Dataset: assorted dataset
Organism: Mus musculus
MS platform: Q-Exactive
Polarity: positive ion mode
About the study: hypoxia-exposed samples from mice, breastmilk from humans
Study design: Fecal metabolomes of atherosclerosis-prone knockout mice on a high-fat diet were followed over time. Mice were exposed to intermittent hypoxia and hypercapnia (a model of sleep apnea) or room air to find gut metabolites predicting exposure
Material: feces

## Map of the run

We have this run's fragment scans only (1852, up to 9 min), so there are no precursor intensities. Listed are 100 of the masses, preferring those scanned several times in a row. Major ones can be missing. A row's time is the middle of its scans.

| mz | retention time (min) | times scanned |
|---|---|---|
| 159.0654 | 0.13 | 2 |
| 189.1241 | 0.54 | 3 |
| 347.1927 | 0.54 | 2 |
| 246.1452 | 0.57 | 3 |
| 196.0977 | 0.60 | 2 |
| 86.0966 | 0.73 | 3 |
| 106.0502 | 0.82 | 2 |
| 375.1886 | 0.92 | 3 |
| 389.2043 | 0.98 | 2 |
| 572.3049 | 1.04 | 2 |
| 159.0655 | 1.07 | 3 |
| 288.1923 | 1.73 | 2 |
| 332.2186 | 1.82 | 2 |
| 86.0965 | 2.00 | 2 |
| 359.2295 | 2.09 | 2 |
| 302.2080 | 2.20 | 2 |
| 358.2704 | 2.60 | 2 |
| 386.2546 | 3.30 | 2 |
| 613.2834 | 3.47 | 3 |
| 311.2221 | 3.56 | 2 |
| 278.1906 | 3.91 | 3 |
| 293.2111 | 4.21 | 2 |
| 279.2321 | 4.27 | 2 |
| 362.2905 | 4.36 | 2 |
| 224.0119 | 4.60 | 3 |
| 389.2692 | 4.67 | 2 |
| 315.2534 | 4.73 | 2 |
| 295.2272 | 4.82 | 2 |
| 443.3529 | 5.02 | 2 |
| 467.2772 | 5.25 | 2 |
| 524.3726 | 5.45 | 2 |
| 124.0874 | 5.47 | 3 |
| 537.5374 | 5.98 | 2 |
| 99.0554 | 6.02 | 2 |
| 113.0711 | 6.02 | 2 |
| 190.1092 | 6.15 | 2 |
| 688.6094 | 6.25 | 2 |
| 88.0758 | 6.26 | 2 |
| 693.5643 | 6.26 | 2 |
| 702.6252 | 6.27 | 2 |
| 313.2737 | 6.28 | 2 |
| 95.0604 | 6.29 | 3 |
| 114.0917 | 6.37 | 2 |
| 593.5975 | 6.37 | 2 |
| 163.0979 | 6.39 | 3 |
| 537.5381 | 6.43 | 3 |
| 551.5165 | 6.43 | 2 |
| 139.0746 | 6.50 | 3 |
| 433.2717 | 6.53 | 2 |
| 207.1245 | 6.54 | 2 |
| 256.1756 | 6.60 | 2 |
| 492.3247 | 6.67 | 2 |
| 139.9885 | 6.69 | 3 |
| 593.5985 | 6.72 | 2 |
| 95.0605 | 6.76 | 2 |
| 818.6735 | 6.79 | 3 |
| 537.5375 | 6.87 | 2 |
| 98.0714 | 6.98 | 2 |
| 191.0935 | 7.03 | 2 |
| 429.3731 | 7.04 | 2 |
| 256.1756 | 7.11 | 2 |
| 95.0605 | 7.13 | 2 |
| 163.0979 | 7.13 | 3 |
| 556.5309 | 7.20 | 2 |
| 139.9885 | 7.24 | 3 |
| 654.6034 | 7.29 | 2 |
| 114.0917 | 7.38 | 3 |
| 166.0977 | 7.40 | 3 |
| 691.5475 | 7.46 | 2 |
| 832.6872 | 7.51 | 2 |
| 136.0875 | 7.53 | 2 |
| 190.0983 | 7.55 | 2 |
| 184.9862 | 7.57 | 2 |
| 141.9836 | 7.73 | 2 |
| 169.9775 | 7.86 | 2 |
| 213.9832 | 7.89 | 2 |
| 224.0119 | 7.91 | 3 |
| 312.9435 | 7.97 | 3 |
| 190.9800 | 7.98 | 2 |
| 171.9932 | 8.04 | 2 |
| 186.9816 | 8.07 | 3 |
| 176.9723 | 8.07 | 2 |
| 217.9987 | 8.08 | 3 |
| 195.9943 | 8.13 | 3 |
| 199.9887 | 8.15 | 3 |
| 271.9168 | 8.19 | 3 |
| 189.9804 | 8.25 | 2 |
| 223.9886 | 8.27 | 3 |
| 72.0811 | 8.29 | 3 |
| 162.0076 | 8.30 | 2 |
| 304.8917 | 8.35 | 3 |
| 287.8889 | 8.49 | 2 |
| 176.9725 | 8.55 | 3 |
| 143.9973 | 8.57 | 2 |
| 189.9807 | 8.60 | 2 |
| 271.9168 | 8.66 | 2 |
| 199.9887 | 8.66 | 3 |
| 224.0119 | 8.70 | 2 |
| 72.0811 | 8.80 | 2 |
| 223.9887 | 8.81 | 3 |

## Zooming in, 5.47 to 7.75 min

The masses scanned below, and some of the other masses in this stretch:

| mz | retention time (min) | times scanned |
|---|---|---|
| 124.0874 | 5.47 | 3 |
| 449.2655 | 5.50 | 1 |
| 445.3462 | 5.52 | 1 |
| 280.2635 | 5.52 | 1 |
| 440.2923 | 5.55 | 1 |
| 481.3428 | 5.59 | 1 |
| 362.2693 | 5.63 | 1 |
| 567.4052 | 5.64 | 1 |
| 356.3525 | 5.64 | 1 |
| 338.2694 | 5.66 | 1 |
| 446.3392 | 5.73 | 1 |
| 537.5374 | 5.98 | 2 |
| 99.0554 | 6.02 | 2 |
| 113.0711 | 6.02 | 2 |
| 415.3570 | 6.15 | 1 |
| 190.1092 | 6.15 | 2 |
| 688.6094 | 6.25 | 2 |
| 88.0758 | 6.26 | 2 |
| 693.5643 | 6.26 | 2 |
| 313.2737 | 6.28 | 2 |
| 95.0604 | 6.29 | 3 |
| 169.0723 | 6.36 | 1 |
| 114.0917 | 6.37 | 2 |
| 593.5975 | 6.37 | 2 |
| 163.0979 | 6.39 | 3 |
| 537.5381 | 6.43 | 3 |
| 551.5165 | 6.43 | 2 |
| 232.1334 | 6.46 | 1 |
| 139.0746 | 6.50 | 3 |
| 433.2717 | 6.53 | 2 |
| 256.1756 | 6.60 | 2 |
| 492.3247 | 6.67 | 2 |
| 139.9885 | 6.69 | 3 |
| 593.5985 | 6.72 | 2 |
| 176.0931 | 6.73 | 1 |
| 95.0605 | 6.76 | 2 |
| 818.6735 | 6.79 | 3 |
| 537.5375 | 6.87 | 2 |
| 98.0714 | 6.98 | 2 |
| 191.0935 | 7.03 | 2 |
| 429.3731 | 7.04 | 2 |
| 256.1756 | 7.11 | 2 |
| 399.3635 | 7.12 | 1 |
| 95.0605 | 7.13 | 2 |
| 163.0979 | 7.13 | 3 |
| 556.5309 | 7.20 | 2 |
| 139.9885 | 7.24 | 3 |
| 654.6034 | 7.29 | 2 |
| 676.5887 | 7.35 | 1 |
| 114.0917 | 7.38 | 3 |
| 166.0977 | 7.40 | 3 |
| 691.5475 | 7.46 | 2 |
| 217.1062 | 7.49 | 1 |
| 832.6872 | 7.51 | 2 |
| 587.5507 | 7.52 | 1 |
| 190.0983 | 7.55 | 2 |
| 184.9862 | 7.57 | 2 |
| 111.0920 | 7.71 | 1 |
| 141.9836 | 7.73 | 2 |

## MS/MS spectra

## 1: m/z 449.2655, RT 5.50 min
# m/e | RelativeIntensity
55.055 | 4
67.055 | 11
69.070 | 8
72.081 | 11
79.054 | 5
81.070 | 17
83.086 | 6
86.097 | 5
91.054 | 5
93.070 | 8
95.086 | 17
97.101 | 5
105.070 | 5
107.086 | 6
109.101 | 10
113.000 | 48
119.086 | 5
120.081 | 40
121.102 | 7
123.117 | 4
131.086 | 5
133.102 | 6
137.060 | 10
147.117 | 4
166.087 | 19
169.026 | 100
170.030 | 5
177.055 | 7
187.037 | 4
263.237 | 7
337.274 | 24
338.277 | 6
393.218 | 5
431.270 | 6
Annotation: By mass alone: 133.102 C10H13+, 121.102 C9H13+, 120.081 C8H10N+, 119.086 C9H11+, 109.101 C8H13+, 107.086 C8H11+, 105.070 C8H9+, 97.101 C7H13+, 95.086 C7H11+, 93.070 C7H9+, 91.054 C7H7+, 86.097 C5H12N+, 83.086 C6H11+, 81.070 C6H9+, 79.054 C6H7+, 72.081 C4H10N+, 69.070 C5H9+, 67.055 C5H7+. No formula scored well. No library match.

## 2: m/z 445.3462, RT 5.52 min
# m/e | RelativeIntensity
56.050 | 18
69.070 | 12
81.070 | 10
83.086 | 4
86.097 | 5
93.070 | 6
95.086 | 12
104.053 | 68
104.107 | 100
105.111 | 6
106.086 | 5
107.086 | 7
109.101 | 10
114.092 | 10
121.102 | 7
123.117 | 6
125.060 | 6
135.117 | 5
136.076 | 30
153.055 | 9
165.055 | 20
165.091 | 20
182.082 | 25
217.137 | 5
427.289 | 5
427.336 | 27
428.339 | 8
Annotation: Tentative composition C24H49N2O3S+. This scan alone may not settle the call. Confidence 0.72.
Peak assignments:
  m/z 56.050 C3H6N+
  m/z 69.070 C5H9+
  m/z 81.070 C6H9+
  m/z 83.086 C6H11+
  m/z 86.097 C5H12N+
  m/z 93.070 C7H9+
  m/z 95.086 C7H11+
  m/z 104.053 C4H10NS+
  m/z 104.107 C5H14NO+
  m/z 106.086 C4H12NO2+
  m/z 107.086 C8H11+
  m/z 109.101 C8H13+
  m/z 114.092 C6H12NO+
  m/z 121.102 C9H13+
  m/z 123.117 C9H15+
  m/z 125.060 C7H9O2+
  m/z 135.117 C10H15+
  m/z 136.076 C8H10NO+
  m/z 153.055 C8H9O3+
  m/z 165.055 C9H9O3+
  m/z 165.091 C10H13O2+
  m/z 182.082 C9H12NO3+
  m/z 217.137 C10H21N2OS+
  m/z 427.336 C24H47N2O2S+ loss of H2O
Possible structures for C24H48N2O3S [M+H]+ (probability):
  CCCCCCCCCCCCCC(=O)NC(CCSC)C(=O)NC(CO)C(C)C (in silico) 0.11
  none of these 0.89

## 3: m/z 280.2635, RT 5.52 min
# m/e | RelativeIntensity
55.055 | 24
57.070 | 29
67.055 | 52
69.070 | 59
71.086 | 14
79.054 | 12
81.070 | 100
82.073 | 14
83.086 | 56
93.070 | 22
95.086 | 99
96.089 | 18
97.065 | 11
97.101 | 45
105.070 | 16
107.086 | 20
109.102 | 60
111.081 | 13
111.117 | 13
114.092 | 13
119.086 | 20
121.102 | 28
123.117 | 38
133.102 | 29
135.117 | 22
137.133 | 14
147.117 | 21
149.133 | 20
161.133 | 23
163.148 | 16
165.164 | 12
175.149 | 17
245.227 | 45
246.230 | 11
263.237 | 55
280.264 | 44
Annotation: Tentatively the lipid FA 18:2 amide (C18H33NO, [M+H]+). Confidence 0.66.
Peak assignments:
  m/z 55.055 C4H7+
  m/z 57.070 C4H9+
  m/z 67.055 C5H7+
  m/z 69.070 C5H9+
  m/z 71.086 C5H11+
  m/z 79.054 C6H7+
  m/z 81.070 C6H9+ loss of C12H25NO
  m/z 83.086 C6H11+ loss of C12H23NO
  m/z 93.070 C7H9+ loss of C11H25NO
  m/z 95.086 C7H11+ loss of C11H23NO
  m/z 97.065 C6H9O+ loss of C12H25N
  m/z 97.101 C7H13+ loss of C11H21NO
  m/z 105.070 C8H9+
  m/z 107.086 C8H11+ loss of C10H23NO
  m/z 109.102 C8H13+ loss of C10H21NO
  m/z 111.081 C7H11O+ loss of C11H23N
  m/z 111.117 C8H15+ loss of C10H19NO
  m/z 114.092 C6H12NO+ loss of C12H22
  m/z 119.086 C9H11+
  m/z 121.102 C9H13+ loss of C9H21NO
  m/z 123.117 C9H15+ loss of C9H19NO
  m/z 133.102 C10H13+
  m/z 135.117 C10H15+ loss of C8H19NO
  m/z 137.133 C10H17+ loss of C8H17NO
  m/z 147.117 C11H15+
  m/z 149.133 C11H17+ loss of C7H17NO
  m/z 163.148 C12H19+ loss of C6H15NO
  m/z 165.164 C12H21+ loss of C6H13NO
  m/z 245.227 C18H29+ loss of H2O + NH3
  m/z 263.237 C18H31O+ loss of NH3
  m/z 280.264 C18H34NO+ precursor

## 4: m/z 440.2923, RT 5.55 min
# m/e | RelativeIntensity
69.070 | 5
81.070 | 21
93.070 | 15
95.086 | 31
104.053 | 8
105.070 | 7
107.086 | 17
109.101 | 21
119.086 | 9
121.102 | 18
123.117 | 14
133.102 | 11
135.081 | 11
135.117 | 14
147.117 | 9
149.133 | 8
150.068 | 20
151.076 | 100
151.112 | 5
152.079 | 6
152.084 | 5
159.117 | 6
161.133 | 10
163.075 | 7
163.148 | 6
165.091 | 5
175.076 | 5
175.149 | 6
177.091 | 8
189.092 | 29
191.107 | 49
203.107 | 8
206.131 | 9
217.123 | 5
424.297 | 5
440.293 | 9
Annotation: Candidate ion formulas, none certain: C24H43NO4P+ 0.66; C26H38N3O3+ 0.32. Top candidate: [M+H]+ of C24H42NO4P. Under C24H43NO4P+: assigned ions: 175.149 C13H19+, 163.148 C12H19+, 161.133 C12H17+, 159.117 C12H15+, 151.112 C10H15O+, 149.133 C11H17+, 147.117 C11H15+, 135.117 C10H15+, 135.081 C9H11O+, 133.102 C10H13+, 123.117 C9H15+, 121.102 C9H13+, 119.086 C9H11+, 109.101 C8H13+, 107.086 C8H11+, 105.070 C8H9+, 95.086 C7H11+, 93.070 C7H9+, 81.070 C6H9+, 69.070 C5H9+. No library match.

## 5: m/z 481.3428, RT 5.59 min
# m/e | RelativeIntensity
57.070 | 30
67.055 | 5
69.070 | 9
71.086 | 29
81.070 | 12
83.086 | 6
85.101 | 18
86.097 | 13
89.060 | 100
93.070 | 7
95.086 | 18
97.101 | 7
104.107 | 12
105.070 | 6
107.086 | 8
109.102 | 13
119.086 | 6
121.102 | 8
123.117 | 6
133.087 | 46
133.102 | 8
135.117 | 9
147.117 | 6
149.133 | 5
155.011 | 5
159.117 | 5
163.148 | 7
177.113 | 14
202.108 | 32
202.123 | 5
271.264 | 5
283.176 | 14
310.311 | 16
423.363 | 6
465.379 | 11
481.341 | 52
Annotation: By mass alone: 163.148 C12H19+, 149.133 C11H17+, 147.117 C11H15+, 135.117 C10H15+, 133.102 C10H13+, 133.087 C6H13O3+, 123.117 C9H15+, 121.102 C9H13+, 119.086 C9H11+, 109.102 C8H13+, 107.086 C8H11+, 105.070 C8H9+, 104.107 C5H14NO+, 97.101 C7H13+, 95.086 C7H11+, 93.070 C7H9+, 89.060 C4H9O2+, 86.097 C5H12N+, 85.101 C6H13+, 83.086 C6H11+, 81.070 C6H9+, 71.086 C5H11+, 69.070 C5H9+, 67.055 C5H7+, 57.070 C4H9+. No formula scored well. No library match.

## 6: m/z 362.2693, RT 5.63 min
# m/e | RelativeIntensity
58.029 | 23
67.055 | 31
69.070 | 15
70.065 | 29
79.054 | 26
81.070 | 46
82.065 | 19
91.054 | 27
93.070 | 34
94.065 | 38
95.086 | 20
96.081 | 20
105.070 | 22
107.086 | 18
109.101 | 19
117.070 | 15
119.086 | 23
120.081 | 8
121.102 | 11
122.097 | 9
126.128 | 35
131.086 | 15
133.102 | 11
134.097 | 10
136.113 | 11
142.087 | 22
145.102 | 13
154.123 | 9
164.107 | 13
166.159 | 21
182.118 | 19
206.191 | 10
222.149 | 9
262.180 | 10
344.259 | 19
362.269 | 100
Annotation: Composition C22H36NO3+; not identified further. Confidence 0.98.
Peak assignments:
  m/z 58.029 C2H4NO+
  m/z 67.055 C5H7+
  m/z 69.070 C5H9+
  m/z 70.065 C4H8N+
  m/z 79.054 C6H7+
  m/z 81.070 C6H9+
  m/z 82.065 C5H8N+
  m/z 91.054 C7H7+
  m/z 93.070 C7H9+
  m/z 94.065 C6H8N+
  m/z 95.086 C7H11+
  m/z 96.081 C6H10N+
  m/z 105.070 C8H9+
  m/z 107.086 C8H11+
  m/z 109.101 C8H13+
  m/z 117.070 C9H9+
  m/z 119.086 C9H11+
  m/z 120.081 C8H10N+
  m/z 121.102 C9H13+
  m/z 122.097 C8H12N+
  m/z 126.128 C8H16N+
  m/z 131.086 C10H11+
  m/z 133.102 C10H13+
  m/z 134.097 C9H12N+
  m/z 136.113 C9H14N+
  m/z 142.087 C7H12NO2+
  m/z 145.102 C11H13+
  m/z 154.123 C9H16NO+
  m/z 164.107 C10H14NO+ loss of C12H22O2
  m/z 166.159 C11H20N+ loss of C11H16O3
  m/z 182.118 C10H16NO2+ loss of C12H20O
  m/z 206.191 C14H24N+ loss of C8H12O3
  m/z 222.149 C13H20NO2+ loss of C9H16O
  m/z 262.180 C16H24NO2+ loss of C6H12O
  m/z 344.259 C22H34NO2+ loss of H2O
  m/z 362.269 C22H36NO3+ precursor

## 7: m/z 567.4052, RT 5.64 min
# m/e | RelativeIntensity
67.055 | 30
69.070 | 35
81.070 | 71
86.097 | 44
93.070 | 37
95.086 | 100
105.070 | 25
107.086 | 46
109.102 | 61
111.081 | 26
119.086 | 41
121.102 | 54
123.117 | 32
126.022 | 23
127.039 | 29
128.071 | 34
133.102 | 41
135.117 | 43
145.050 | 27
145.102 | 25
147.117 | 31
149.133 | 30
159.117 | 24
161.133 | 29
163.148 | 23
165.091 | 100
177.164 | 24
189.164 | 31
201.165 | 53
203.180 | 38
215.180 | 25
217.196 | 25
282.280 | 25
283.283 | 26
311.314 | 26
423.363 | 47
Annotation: By mass alone: 163.148 C12H19+, 161.133 C12H17+, 159.117 C12H15+, 149.133 C11H17+, 147.117 C11H15+, 145.102 C11H13+, 145.050 C6H9O4+, 135.117 C10H15+, 133.102 C10H13+, 128.071 C6H10NO2+, 127.039 C6H7O3+, 123.117 C9H15+, 121.102 C9H13+, 119.086 C9H11+, 111.081 C7H11O+, 109.102 C8H13+, 107.086 C8H11+, 105.070 C8H9+, 95.086 C7H11+, 93.070 C7H9+, 86.097 C5H12N+, 81.070 C6H9+, 69.070 C5H9+, 67.055 C5H7+. No formula scored well. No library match.

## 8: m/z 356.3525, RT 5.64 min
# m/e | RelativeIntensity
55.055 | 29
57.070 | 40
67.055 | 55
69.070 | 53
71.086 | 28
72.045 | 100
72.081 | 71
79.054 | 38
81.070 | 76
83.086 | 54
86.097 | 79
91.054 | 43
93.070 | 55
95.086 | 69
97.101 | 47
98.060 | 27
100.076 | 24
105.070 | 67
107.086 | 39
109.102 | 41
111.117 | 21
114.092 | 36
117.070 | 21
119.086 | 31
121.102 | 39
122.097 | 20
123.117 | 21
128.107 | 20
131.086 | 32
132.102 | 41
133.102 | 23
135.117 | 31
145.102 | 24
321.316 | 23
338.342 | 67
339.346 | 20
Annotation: C22H46NO2+; most likely C22H45NO2 as [M+H]+. No structure assigned. Confidence 0.76.
Peak assignments:
  m/z 55.055 C4H7+
  m/z 57.070 C4H9+
  m/z 67.055 C5H7+
  m/z 69.070 C5H9+
  m/z 71.086 C5H11+
  m/z 72.045 C3H6NO+
  m/z 72.081 C4H10N+
  m/z 79.054 C6H7+
  m/z 81.070 C6H9+
  m/z 83.086 C6H11+
  m/z 86.097 C5H12N+
  m/z 91.054 C7H7+
  m/z 93.070 C7H9+
  m/z 95.086 C7H11+
  m/z 97.101 C7H13+
  m/z 98.060 C5H8NO+
  m/z 100.076 C5H10NO+
  m/z 105.070 C8H9+
  m/z 107.086 C8H11+
  m/z 109.102 C8H13+
  m/z 111.117 C8H15+
  m/z 114.092 C6H12NO+
  m/z 119.086 C9H11+
  m/z 121.102 C9H13+
  m/z 122.097 C8H12N+
  m/z 123.117 C9H15+
  m/z 128.107 C7H14NO+
  m/z 132.102 C6H14NO2+
  m/z 133.102 C10H13+
  m/z 135.117 C10H15+
  m/z 321.316 C22H41O+ loss of H2O + NH3
  m/z 338.342 C22H44NO+ loss of H2O

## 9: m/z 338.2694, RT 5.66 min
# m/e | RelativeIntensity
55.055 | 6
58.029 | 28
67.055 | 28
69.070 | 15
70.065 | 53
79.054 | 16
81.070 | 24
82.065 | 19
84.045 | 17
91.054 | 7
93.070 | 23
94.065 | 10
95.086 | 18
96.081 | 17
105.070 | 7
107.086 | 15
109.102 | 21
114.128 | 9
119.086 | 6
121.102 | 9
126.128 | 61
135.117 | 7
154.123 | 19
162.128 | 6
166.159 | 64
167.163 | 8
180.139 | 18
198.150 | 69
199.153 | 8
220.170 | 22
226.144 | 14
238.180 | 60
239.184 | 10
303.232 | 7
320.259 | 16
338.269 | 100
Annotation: Composition C20H36NO3+; not identified further. Confidence 0.97.
Peak assignments:
  m/z 55.055 C4H7+
  m/z 58.029 C2H4NO+
  m/z 67.055 C5H7+
  m/z 69.070 C5H9+
  m/z 70.065 C4H8N+
  m/z 79.054 C6H7+
  m/z 81.070 C6H9+
  m/z 82.065 C5H8N+
  m/z 84.045 C4H6NO+
  m/z 91.054 C7H7+
  m/z 93.070 C7H9+
  m/z 94.065 C6H8N+
  m/z 95.086 C7H11+
  m/z 96.081 C6H10N+
  m/z 105.070 C8H9+
  m/z 107.086 C8H11+
  m/z 109.102 C8H13+
  m/z 114.128 C7H16N+
  m/z 119.086 C9H11+
  m/z 121.102 C9H13+
  m/z 126.128 C8H16N+
  m/z 135.117 C10H15+
  m/z 154.123 C9H16NO+ loss of C11H20O2
  m/z 162.128 C11H16N+ loss of C9H20O3
  m/z 166.159 C11H20N+ loss of C9H16O3
  m/z 180.139 C11H18NO+ loss of C9H18O2
  m/z 198.150 C11H20NO2+ loss of C9H16O
  m/z 220.170 C14H22NO+ loss of C6H14O2
  m/z 226.144 C12H20NO3+ loss of C8H16
  m/z 238.180 C14H24NO2+ loss of C6H12O
  m/z 303.232 C20H31O2+ loss of H2O + NH3
  m/z 320.259 C20H34NO2+ loss of H2O
  m/z 338.269 C20H36NO3+ precursor

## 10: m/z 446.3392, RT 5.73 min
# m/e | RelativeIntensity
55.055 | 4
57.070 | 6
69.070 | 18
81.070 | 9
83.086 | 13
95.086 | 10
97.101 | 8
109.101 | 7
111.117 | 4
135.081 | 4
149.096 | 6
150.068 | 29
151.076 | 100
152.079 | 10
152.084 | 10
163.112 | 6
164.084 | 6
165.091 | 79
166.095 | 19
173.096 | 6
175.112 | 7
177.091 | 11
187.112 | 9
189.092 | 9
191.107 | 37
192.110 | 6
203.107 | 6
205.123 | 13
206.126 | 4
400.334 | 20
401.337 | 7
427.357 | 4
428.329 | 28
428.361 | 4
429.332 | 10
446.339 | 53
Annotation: Precursor loses H2O to 428.329, CH2O2 to 400.334. Candidate ion formulas, none certain: C26H44N3O3+ 0.88. Top candidate: [M+H]+ of C26H43N3O3. Under C26H44N3O3+: peaks explained: 428.329 C26H42N3O2+, 400.334 C25H42N3O+, 205.123 C13H17O2+, 203.107 C13H15O2+, 191.107 C12H15O2+, 189.092 C12H13O2+, 187.112 C13H15O+, 177.091 C11H13O2+, 175.112 C12H15O+, 173.096 C12H13O+, 165.091 C10H13O2+, 163.112 C11H15O+, 151.076 C9H11O2+, 149.096 C10H13O+, 135.081 C9H11O+, 111.117 C8H15+, 109.101 C8H13+, 97.101 C7H13+, 95.086 C7H11+, 83.086 C6H11+, 81.070 C6H9+, 69.070 C5H9+, 57.070 C4H9+, 55.055 C4H7+. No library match.

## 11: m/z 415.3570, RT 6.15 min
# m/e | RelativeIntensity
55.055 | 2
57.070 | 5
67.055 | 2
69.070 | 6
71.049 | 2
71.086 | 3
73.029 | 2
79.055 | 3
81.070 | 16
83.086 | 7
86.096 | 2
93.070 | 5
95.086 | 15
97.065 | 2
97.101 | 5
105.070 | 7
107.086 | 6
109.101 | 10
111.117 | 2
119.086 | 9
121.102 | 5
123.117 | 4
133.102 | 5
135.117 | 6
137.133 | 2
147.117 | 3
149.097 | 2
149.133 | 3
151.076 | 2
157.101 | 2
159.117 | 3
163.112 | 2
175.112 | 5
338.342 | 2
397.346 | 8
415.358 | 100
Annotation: Precursor loses H2O to 397.346. By mass alone: 159.117 C12H15+, 157.101 C12H13+, 149.133 C11H17+, 149.097 C10H13O+, 147.117 C11H15+, 137.133 C10H17+, 135.117 C10H15+, 133.102 C10H13+, 123.117 C9H15+, 121.102 C9H13+, 119.086 C9H11+, 111.117 C8H15+, 109.101 C8H13+, 107.086 C8H11+, 105.070 C8H9+, 97.101 C7H13+, 97.065 C6H9O+, 95.086 C7H11+, 93.070 C7H9+, 86.096 C5H12N+, 83.086 C6H11+, 81.070 C6H9+, 79.055 C6H7+, 73.029 C3H5O2+, 71.086 C5H11+, 71.049 C4H7O+, 69.070 C5H9+, 67.055 C5H7+, 57.070 C4H9+, 55.055 C4H7+. No formula scored well. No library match.

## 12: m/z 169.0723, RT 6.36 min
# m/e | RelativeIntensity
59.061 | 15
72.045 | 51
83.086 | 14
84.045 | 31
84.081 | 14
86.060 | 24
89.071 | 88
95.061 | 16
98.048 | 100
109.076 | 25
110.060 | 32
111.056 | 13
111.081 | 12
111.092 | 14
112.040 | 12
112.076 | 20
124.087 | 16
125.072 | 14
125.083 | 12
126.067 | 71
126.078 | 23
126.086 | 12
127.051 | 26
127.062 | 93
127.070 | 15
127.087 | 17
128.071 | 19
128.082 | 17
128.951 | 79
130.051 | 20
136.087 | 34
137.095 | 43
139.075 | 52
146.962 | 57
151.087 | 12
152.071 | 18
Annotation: C6H9N4O2+; most likely C6H8N4O2 as [M+H]+. No structure assigned.

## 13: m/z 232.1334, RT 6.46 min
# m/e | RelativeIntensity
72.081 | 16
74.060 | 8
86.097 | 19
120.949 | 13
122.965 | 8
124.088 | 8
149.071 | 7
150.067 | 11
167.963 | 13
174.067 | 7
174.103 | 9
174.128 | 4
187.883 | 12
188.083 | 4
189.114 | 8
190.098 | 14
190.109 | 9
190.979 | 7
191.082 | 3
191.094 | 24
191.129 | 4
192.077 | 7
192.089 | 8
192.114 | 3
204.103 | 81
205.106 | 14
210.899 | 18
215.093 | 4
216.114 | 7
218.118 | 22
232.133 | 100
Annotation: C14H18NO2+; most likely C14H17NO2 as [M+H]+. No structure assigned.

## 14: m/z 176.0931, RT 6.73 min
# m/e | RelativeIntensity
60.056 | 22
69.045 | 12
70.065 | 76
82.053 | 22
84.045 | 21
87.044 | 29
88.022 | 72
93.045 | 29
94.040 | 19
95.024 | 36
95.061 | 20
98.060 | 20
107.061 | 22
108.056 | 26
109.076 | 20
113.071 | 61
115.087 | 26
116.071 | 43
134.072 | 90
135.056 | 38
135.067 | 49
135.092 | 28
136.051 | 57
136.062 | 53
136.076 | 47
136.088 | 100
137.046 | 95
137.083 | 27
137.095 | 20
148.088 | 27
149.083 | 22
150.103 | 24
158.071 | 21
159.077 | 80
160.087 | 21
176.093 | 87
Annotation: Tentative composition C8H10N5+.

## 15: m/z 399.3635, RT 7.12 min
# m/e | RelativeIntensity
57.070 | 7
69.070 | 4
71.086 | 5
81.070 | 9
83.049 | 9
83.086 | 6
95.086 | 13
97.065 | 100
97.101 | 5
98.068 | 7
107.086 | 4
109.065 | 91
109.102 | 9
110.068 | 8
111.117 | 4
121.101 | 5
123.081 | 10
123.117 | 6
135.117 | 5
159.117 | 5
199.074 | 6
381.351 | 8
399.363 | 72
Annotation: [M+H]+ of C28H46O; best candidate, uncertain: campest-4-en-3-one, CC(C)C(C)CCC(C)C1CCC2C3CCC4=CC(=O)CCC4(C)C3CCC12C. Confidence 0.69. Likely class: Steroids and steroid derivatives.
Peak assignments:
  m/z 57.070 C4H9+
  m/z 69.070 C5H9+
  m/z 71.086 C5H11+
  m/z 81.070 C6H9+
  m/z 83.049 C5H7O+
  m/z 83.086 C6H11+
  m/z 95.086 C7H11+
  m/z 97.065 C6H9O+
  m/z 97.101 C7H13+
  m/z 107.086 C8H11+
  m/z 109.065 C7H9O+
  m/z 109.102 C8H13+
  m/z 111.117 C8H15+
  m/z 121.101 C9H13+
  m/z 123.081 C8H11O+
  m/z 123.117 C9H15+
  m/z 135.117 C10H15+
  m/z 159.117 C12H15+
  m/z 381.351 C28H45+ loss of H2O
  m/z 399.363 C28H47O+ precursor
Possible structures for C28H46O [M+H]+ (probability):
  campest-4-en-3-one, CC(C)C(C)CCC(C)C1CCC2C3CCC4=CC(=O)CCC4(C)C3CCC12C 0.69
  CCC(C)CCCC(C)C1CCC2C3CCC4=CC(=O)CCC4(C)C3CCC12C 0.03
  none of these 0.28

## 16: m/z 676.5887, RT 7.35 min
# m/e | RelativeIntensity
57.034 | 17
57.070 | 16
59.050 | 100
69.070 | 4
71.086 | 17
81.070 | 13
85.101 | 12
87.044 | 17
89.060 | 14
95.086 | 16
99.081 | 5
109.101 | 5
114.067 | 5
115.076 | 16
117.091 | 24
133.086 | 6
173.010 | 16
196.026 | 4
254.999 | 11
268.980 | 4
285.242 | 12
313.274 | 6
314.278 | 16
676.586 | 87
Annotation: Probably Cer 40:1;O4, C40H79NO5, as [M+Na]+. This ion alone may not settle the call. Confidence 0.73.
Peak assignments:
  m/z 57.034 C3H5O+
  m/z 57.070 C4H9+
  m/z 59.050 C3H7O+
  m/z 69.070 C5H9+
  m/z 71.086 C5H11+
  m/z 81.070 C6H9+
  m/z 85.101 C6H13+
  m/z 87.044 C4H7O2+
  m/z 95.086 C7H11+
  m/z 99.081 C6H11O+
  m/z 109.101 C8H13+
  m/z 115.076 C6H11O2+
  m/z 117.091 C6H13O2+
  m/z 285.242 C17H33O3+
  m/z 313.274 C19H37O3+
  m/z 676.586 C40H79NNaO5+ precursor

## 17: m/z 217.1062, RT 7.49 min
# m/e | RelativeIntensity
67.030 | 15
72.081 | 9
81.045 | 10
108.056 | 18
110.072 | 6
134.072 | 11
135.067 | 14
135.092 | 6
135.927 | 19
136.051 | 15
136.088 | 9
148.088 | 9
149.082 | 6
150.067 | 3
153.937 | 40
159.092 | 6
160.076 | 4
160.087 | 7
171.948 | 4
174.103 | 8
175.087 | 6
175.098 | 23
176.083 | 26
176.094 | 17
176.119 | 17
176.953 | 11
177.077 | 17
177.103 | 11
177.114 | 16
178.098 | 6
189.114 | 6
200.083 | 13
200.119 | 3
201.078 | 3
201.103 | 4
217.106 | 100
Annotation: By mass alone: 149.082 C7H9N4+, 148.088 C8H10N3+, 136.088 C7H10N3+, 135.092 C8H11N2+, 135.067 C6H7N4+, 134.072 C7H8N3+, 110.072 C5H8N3+, 108.056 C5H6N3+, 81.045 C4H5N2+, 72.081 C4H10N+, 67.030 C3H3N2+. No formula scored well. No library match.

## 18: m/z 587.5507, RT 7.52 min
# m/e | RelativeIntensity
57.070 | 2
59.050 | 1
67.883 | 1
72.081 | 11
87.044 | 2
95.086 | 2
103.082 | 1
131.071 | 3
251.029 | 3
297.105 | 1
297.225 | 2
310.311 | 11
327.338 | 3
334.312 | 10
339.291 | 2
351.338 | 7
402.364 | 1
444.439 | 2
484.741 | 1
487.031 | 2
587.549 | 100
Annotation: [M+Na]+ of C36H72N2O2; a weak lead is N-[2-(hexadecanoylamino)ethyl]octadecanamide, CCCCCCCCCCCCCCCCCC(=O)NCCNC(=O)CCCCCCCCCCCCCCC or something close to it. This ion alone may not settle the call. Confidence 0.67.
Peak assignments:
  m/z 57.070 C4H9+
  m/z 59.050 C3H7O+
  m/z 72.081 C4H10N+
  m/z 87.044 C4H7O2+
  m/z 95.086 C7H11+
  m/z 310.311 C20H40NO+
  m/z 327.338 C20H43N2O+
  m/z 334.312 C22H40NO+
  m/z 351.338 C22H43N2O+
  m/z 587.549 C36H72N2NaO2+ precursor

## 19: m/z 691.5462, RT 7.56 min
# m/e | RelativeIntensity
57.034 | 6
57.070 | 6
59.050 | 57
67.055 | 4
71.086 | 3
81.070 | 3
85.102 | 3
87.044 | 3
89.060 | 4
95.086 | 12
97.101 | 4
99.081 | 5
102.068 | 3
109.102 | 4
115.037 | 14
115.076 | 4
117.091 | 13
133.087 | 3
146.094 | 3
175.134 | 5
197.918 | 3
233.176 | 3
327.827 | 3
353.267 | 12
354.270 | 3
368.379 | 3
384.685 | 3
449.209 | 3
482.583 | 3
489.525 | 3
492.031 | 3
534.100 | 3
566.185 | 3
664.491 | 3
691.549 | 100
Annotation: Tentative composition C40H76NaO7+. Confidence 0.73.
Peak assignments:
  m/z 57.034 C3H5O+
  m/z 57.070 C4H9+
  m/z 59.050 C3H7O+
  m/z 67.055 C5H7+
  m/z 71.086 C5H11+
  m/z 81.070 C6H9+
  m/z 85.102 C6H13+
  m/z 87.044 C4H7O2+
  m/z 95.086 C7H11+
  m/z 97.101 C7H13+
  m/z 99.081 C6H11O+
  m/z 109.102 C8H13+
  m/z 115.037 C3H8NaO3+
  m/z 115.076 C6H11O2+
  m/z 117.091 C6H13O2+
  m/z 175.134 C9H19O3+
  m/z 233.176 C12H25O4+
  m/z 353.267 C19H38NaO4+
  m/z 691.549 C40H76NaO7+ precursor

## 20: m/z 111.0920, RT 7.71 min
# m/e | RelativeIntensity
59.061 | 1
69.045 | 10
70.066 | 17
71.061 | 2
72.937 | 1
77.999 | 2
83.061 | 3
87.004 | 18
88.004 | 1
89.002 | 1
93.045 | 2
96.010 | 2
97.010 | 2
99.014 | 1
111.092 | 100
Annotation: Composition C6H11N2+; not identified further. Confidence 1.00.
Peak assignments:
  m/z 59.061 C2H7N2+ loss of C4H4
  m/z 69.045 C3H5N2+ loss of C3H6
  m/z 70.066 C4H8N+ loss of C2H3N
  m/z 71.061 C3H7N2+ loss of C3H4
  m/z 83.061 C4H7N2+ loss of C2H4
  m/z 111.092 C6H11N2+ precursor

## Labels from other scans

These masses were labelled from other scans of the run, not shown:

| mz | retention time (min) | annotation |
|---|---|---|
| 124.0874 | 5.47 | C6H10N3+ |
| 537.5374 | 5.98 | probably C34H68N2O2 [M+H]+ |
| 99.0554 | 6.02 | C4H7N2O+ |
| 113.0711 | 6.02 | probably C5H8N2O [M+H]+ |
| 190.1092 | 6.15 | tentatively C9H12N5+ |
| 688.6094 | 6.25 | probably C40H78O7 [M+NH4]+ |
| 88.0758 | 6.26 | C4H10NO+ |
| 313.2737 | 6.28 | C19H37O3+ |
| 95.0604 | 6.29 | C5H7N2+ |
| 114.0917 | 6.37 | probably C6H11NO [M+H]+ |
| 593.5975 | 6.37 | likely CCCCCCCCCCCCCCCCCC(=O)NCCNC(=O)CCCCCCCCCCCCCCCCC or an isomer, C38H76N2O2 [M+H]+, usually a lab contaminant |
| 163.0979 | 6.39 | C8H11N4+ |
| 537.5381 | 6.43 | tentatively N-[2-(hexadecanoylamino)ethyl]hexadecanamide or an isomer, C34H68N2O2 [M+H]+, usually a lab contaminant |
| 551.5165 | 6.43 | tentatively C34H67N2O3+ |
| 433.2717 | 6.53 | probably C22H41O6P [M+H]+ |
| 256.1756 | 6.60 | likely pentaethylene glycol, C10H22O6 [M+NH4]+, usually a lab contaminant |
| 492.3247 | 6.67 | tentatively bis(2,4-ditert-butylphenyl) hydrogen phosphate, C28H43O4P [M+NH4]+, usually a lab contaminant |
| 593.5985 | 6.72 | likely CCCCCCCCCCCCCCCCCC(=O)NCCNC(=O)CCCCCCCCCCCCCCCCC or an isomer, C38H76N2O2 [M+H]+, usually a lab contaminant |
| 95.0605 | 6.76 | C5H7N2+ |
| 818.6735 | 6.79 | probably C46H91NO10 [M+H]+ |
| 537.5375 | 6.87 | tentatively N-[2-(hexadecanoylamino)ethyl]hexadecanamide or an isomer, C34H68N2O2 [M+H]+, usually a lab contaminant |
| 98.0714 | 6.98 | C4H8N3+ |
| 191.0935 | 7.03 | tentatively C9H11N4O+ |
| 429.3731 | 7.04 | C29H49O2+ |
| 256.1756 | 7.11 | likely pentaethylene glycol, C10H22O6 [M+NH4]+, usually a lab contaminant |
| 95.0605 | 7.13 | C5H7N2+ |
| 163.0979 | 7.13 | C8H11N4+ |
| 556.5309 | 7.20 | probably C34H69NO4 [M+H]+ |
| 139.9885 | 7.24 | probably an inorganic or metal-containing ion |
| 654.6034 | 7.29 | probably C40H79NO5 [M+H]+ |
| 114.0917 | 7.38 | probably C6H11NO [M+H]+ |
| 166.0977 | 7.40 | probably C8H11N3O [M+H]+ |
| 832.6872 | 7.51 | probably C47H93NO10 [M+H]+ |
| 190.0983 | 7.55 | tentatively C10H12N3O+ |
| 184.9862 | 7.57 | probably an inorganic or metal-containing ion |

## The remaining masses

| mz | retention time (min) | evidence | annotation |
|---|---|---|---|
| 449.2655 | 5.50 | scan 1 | unknown |
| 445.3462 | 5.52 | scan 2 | tentatively C24H49N2O3S+ |
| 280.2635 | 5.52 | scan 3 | tentatively FA 18:2 amide, C18H33NO [M+H]+ |
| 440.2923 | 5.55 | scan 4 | unknown |
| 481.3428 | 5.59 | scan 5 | unknown |
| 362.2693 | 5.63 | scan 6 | C22H36NO3+ |
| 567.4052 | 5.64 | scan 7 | unknown |
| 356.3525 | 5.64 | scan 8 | probably C22H45NO2 [M+H]+ |
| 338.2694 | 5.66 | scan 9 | C20H36NO3+ |
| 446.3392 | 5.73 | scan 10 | unknown |
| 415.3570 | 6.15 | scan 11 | unknown |
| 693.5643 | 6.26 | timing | probably [M+Na]+ of the molecule that gives 688.6094 (C40H78O7) |
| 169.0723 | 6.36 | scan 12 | probably C6H8N4O2 [M+H]+ |
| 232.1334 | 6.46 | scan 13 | probably C14H17NO2 [M+H]+ |
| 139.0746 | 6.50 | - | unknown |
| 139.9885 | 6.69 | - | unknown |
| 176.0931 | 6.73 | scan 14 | tentatively C8H10N5+ |
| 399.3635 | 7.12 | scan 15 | tentatively campest-4-en-3-one, C28H46O [M+H]+ |
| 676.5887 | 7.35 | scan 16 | likely Cer 40:1;O4, C40H79NO5 [M+Na]+ |
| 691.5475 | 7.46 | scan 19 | tentatively C40H76NaO7+ |
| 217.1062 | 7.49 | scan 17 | unknown |
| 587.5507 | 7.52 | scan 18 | tentatively N-[2-(hexadecanoylamino)ethyl]octadecanamide or an isomer, C36H72N2O2 [M+Na]+, usually a lab contaminant |
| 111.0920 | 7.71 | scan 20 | C6H11N2+ |
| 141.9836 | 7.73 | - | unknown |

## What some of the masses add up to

- At 6.25 min, 2 masses probably come from one molecule, C40H78O7: 688.6094 [M+NH4]+ and 693.5643 [M+Na]+.